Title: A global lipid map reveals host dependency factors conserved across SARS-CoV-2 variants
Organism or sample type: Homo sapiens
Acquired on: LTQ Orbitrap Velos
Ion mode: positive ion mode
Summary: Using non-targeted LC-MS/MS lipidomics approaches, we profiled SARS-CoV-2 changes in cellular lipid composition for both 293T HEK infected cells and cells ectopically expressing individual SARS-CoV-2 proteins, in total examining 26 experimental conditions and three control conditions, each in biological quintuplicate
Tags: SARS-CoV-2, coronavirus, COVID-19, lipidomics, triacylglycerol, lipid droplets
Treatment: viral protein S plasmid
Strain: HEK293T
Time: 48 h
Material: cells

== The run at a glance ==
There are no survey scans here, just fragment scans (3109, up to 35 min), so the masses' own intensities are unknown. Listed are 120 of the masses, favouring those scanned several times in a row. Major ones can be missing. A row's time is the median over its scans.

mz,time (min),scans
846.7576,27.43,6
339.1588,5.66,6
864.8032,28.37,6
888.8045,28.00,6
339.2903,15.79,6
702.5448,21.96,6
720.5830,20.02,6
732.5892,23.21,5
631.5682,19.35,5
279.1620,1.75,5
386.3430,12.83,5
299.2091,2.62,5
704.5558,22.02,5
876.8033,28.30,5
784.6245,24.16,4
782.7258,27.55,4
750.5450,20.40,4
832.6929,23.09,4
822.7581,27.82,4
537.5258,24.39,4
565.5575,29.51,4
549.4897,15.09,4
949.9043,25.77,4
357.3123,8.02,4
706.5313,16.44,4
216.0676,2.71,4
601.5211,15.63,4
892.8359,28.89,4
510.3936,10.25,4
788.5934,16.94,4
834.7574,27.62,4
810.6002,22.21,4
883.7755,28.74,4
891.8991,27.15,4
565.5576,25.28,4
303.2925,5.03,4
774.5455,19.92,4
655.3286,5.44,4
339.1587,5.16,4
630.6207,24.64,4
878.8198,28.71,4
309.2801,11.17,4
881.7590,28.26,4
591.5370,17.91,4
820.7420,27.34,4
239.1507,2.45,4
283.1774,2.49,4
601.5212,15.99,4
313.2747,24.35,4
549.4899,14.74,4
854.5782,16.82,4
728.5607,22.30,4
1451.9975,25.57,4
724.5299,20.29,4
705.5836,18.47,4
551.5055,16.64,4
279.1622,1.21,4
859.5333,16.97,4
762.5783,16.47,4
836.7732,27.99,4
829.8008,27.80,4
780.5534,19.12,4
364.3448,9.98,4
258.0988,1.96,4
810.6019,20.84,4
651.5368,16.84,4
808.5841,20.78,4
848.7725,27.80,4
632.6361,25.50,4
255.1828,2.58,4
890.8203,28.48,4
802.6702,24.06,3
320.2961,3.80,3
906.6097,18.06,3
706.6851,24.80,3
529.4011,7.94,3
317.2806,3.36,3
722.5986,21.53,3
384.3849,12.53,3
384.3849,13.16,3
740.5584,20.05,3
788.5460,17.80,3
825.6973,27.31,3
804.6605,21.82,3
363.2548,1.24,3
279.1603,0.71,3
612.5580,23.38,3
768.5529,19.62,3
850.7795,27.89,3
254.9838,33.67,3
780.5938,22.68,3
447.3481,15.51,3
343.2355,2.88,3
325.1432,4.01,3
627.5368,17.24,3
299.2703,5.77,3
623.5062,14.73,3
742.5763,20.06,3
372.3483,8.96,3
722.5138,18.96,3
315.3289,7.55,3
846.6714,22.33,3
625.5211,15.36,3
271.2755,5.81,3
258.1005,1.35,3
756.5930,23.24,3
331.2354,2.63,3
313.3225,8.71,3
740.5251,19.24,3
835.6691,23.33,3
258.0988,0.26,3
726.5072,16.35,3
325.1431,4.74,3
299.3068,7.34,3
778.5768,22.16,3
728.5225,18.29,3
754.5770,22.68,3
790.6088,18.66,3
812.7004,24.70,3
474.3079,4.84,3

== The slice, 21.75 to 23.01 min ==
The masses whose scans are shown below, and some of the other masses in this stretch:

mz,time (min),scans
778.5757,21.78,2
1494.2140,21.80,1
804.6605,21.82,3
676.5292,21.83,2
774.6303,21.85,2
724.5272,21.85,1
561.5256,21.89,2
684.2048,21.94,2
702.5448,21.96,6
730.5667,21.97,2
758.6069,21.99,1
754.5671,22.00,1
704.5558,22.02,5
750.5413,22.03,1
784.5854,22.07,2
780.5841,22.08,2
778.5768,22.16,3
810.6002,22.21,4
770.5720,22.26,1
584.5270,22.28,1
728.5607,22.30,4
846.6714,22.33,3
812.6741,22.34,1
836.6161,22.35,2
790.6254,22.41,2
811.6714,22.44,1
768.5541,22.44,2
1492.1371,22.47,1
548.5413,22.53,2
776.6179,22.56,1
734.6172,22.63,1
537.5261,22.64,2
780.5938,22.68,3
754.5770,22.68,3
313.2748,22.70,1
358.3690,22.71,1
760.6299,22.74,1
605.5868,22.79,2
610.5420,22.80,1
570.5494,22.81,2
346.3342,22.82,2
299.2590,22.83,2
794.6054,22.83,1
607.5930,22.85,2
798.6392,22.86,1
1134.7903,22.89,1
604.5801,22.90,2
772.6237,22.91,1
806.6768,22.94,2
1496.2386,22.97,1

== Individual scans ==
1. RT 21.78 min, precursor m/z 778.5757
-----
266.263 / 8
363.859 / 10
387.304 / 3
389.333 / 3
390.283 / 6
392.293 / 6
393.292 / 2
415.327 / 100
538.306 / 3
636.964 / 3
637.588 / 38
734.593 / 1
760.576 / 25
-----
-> Best ion formula, uncertain: C45H81NO7P+.

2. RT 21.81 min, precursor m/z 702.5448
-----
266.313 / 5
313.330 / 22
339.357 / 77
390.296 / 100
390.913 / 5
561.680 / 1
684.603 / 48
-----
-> Best ion formula, uncertain: C39H77NO7P+. A better scan would help confirm this. Some main peaks are unassigned, so the spectrum may be mixed.

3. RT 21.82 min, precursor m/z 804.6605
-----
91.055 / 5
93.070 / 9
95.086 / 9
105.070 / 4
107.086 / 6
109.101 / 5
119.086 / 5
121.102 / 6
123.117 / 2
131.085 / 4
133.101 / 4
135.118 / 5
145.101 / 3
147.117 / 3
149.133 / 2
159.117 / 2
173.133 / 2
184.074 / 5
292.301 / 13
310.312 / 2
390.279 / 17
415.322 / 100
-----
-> Fragments with one fitting formula: 121.102 C9H13+, 107.086 C8H11+, 95.086 C7H11+, 93.070 C7H9+.

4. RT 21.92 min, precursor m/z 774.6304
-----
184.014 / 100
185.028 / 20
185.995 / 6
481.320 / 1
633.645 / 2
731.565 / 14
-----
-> Best ion formula, uncertain: C44H87NO7P+. The selected precursor is its M+2 isotope peak.

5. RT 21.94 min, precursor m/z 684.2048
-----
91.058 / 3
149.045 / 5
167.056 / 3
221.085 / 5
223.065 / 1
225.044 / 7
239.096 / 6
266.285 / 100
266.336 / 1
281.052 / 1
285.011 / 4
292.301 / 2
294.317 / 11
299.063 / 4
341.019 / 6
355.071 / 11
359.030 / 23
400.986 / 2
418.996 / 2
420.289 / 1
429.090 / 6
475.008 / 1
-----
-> Reads as siloxane background ion.

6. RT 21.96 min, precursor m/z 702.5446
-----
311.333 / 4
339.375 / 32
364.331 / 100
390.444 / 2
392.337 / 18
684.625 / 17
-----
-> Best ion formula, uncertain: C39H77NO7P+. A better scan would help confirm this.

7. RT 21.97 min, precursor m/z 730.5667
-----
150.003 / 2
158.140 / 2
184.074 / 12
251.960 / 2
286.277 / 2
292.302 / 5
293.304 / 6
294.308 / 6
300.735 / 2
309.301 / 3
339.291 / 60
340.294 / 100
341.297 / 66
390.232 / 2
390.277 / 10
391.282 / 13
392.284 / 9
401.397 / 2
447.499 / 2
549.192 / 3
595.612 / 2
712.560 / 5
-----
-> Best ion formula, uncertain: C41H79NO7P+. The selected precursor is its M+2 isotope peak.

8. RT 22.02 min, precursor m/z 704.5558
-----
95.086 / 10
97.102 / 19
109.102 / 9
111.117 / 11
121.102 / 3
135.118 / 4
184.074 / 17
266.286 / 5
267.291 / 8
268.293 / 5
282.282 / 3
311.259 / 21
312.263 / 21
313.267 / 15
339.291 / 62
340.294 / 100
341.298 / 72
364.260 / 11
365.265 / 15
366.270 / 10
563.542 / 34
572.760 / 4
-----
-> Fragments with one fitting formula: 111.117 C8H15+, 97.102 C7H13+, 95.086 C7H11+.

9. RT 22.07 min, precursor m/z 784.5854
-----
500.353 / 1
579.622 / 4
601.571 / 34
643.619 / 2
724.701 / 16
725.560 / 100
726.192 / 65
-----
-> Best ion formula, uncertain: C42H84NNaO8P+. A better scan would help confirm this. Some main peaks are unassigned, so the spectrum may be mixed.

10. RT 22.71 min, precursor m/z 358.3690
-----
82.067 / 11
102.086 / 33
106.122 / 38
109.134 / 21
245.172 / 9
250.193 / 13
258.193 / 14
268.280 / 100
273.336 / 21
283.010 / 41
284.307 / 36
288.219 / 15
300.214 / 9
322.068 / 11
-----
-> Best ion formula, uncertain: C22H48NO2+.

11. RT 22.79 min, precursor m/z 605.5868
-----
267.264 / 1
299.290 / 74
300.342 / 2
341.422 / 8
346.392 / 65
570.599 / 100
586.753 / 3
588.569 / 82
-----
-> Reads as inorganic or metal-containing ion. A better scan would help confirm this.

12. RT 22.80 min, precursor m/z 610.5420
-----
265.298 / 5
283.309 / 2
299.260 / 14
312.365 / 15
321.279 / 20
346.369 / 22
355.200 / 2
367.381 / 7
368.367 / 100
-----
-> Best ion formula, uncertain: C37H72NO5+.
Peaks: 321.279 = C21H37O2+; 299.260 = C18H35O3+

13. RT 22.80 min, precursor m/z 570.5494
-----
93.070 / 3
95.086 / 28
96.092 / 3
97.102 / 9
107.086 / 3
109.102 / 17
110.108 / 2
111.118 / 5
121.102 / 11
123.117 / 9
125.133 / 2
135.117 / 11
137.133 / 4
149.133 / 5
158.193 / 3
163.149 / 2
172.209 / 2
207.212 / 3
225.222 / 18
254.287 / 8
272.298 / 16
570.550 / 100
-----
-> Fragments with one fitting formula: 163.149 C12H19+, 149.133 C11H17+, 137.133 C10H17+, 135.117 C10H15+, 125.133 C9H17+, 123.117 C9H15+, 121.102 C9H13+, 111.118 C8H15+, 109.102 C8H13+, 107.086 C8H11+, 97.102 C7H13+, 95.086 C7H11+, 93.070 C7H9+.

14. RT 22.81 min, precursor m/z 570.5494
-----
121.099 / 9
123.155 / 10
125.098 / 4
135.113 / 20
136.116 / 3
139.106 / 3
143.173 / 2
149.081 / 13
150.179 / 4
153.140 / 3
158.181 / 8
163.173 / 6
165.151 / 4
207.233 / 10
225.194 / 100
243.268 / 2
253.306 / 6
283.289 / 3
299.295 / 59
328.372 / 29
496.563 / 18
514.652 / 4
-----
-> Best ion formula, uncertain: C35H72NO4+. A better scan would help confirm this. Some main peaks are unassigned, so the spectrum may be mixed.

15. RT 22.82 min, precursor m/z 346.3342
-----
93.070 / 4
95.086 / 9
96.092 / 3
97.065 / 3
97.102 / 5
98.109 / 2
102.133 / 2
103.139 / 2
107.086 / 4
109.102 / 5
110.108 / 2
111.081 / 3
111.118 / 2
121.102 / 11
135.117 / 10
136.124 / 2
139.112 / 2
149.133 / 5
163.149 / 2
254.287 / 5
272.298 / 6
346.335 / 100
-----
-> Fragments with one fitting formula: 139.112 C9H15O+, 135.117 C10H15+, 121.102 C9H13+, 111.081 C7H11O+, 109.102 C8H13+, 107.086 C8H11+, 97.065 C6H9O+, 95.086 C7H11+, 93.070 C7H9+.

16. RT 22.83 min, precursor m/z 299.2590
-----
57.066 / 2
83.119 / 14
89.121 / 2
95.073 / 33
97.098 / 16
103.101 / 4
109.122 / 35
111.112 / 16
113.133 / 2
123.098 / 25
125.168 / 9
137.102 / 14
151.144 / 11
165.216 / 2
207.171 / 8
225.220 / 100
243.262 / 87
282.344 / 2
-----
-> Best ion formula, uncertain: C18H35O3+. A better scan would help confirm this. Some main peaks are unassigned, so the spectrum may be mixed.

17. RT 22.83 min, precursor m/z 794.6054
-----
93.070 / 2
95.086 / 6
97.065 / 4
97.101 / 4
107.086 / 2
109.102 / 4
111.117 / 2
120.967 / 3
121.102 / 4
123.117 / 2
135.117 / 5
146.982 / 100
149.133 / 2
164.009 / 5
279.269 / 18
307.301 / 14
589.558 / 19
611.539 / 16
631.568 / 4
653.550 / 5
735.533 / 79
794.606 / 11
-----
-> A weak lead: PC O-36:2, C44H86NO7P, [M+Na]+.
Peaks: 794.606 = precursor; 735.533 = C41H77NaO7P+ loss of C3H9N; 611.539 = C39H72NaO3+; 589.558 = C39H73O3+; 307.301 = C21H39O+; 279.269 = C19H35O+; 164.009 = C2H8NNaO4P+; 146.982 = C2H5NaO4P+; 135.117 = C10H15+; 121.102 = C9H13+; 97.065 = C6H9O+; 95.086 = C7H11+

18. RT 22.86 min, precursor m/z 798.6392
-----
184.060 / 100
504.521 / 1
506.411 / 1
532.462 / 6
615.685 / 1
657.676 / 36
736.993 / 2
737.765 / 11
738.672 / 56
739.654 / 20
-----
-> Best ion formula, uncertain: C46H89NO7P+. A better scan would help confirm this.

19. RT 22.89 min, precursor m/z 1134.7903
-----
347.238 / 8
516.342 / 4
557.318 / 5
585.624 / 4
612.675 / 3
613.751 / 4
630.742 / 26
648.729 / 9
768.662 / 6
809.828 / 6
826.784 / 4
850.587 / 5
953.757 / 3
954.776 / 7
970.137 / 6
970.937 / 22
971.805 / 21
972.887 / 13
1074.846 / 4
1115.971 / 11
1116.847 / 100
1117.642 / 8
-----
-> Best ion formula, uncertain: C60H112NO18+. A better scan would help confirm this.

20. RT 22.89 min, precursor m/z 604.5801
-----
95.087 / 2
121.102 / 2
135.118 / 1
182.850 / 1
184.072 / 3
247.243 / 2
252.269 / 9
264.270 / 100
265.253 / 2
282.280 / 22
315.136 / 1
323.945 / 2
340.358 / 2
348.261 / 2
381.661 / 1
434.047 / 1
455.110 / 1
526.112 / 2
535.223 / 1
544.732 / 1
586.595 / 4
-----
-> Formula candidates: C41H75NNa+ 0.24; C38H74N3O2+ 0.10.

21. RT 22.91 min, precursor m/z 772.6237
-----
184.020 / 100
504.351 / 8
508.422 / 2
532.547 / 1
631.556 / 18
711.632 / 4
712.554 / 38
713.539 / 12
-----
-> Appears at about the same time as scan 17, and the two masses fit one molecule, C44H86NO7P, as [M+Na]+ there and [M+H]+ here. The ion is then C44H87NO7P+.

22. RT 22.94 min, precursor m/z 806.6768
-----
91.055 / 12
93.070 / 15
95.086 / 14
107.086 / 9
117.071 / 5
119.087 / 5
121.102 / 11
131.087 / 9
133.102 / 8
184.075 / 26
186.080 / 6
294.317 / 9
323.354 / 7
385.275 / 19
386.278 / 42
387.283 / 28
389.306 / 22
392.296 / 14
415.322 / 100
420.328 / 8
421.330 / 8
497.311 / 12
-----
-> Fragments with one fitting formula: 117.071 C9H9+, 107.086 C8H11+, 95.086 C7H11+, 93.070 C7H9+, 91.055 C7H7+.

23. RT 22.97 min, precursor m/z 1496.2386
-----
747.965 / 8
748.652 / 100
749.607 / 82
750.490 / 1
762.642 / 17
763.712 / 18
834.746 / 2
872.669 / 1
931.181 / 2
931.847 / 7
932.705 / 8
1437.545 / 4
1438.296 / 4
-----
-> Best ion formula, uncertain: C84H173N2O14P2+. Another ion of the same compound would help confirm this. Some main peaks are unassigned, so the spectrum may be mixed.

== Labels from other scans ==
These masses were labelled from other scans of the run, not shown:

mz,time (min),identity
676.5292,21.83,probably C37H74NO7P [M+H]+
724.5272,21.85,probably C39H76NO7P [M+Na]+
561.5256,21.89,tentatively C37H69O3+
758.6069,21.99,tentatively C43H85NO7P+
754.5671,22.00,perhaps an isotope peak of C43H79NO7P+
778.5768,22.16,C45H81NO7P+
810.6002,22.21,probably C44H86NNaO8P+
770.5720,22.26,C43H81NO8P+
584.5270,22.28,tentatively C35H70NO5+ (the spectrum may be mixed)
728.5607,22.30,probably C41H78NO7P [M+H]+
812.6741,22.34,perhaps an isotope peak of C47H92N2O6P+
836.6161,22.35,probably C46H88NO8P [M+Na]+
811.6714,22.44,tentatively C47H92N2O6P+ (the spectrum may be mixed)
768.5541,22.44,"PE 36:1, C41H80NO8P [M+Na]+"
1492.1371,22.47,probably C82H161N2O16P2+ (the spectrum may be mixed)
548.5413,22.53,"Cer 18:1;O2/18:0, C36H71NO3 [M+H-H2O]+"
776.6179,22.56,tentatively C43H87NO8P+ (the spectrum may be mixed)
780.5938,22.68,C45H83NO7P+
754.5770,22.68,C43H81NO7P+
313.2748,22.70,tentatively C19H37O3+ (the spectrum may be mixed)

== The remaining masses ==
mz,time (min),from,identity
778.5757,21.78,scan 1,tentatively C45H81NO7P+
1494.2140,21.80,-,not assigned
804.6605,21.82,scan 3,not assigned
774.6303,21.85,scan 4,perhaps an isotope peak of C44H87NO7P+
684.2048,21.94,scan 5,probably a siloxane background ion
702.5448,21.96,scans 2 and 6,tentatively C39H77NO7P+ (the spectrum may be mixed)
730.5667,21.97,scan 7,perhaps an isotope peak of C41H79NO7P+
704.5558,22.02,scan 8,not assigned
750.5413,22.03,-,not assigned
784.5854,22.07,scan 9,tentatively C42H84NNaO8P+ (the spectrum may be mixed)
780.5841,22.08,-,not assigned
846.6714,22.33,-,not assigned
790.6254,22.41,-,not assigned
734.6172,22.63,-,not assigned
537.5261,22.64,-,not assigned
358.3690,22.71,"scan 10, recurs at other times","tentatively C22H48NO2+ (perhaps background, or a peak's tail)"
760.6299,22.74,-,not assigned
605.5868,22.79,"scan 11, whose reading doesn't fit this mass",not assigned
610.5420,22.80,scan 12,tentatively C37H72NO5+
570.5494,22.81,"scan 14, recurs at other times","tentatively C35H72NO4+ (the spectrum may be mixed) (perhaps background, or a peak's tail)"
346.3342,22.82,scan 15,not assigned
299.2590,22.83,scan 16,tentatively C18H35O3+ (the spectrum may be mixed)
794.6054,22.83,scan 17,"tentatively PC O-36:2, C44H86NO7P [M+Na]+"
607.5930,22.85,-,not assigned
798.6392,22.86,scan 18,tentatively C46H89NO7P+
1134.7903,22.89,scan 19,tentatively C60H112NO18+
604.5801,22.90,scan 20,not assigned
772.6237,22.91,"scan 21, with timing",probably [M+H]+ of the molecule that gives 794.6054 (tentatively PC O-36:2)
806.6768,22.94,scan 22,not assigned
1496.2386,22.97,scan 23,tentatively C84H173N2O14P2+ (the spectrum may be mixed)

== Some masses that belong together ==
- At 22.83 min, 2 masses probably come from one molecule, tentatively PC O-36:2 (C44H86NO7P): 794.6054 [M+Na]+ and 772.6237 [M+H]+.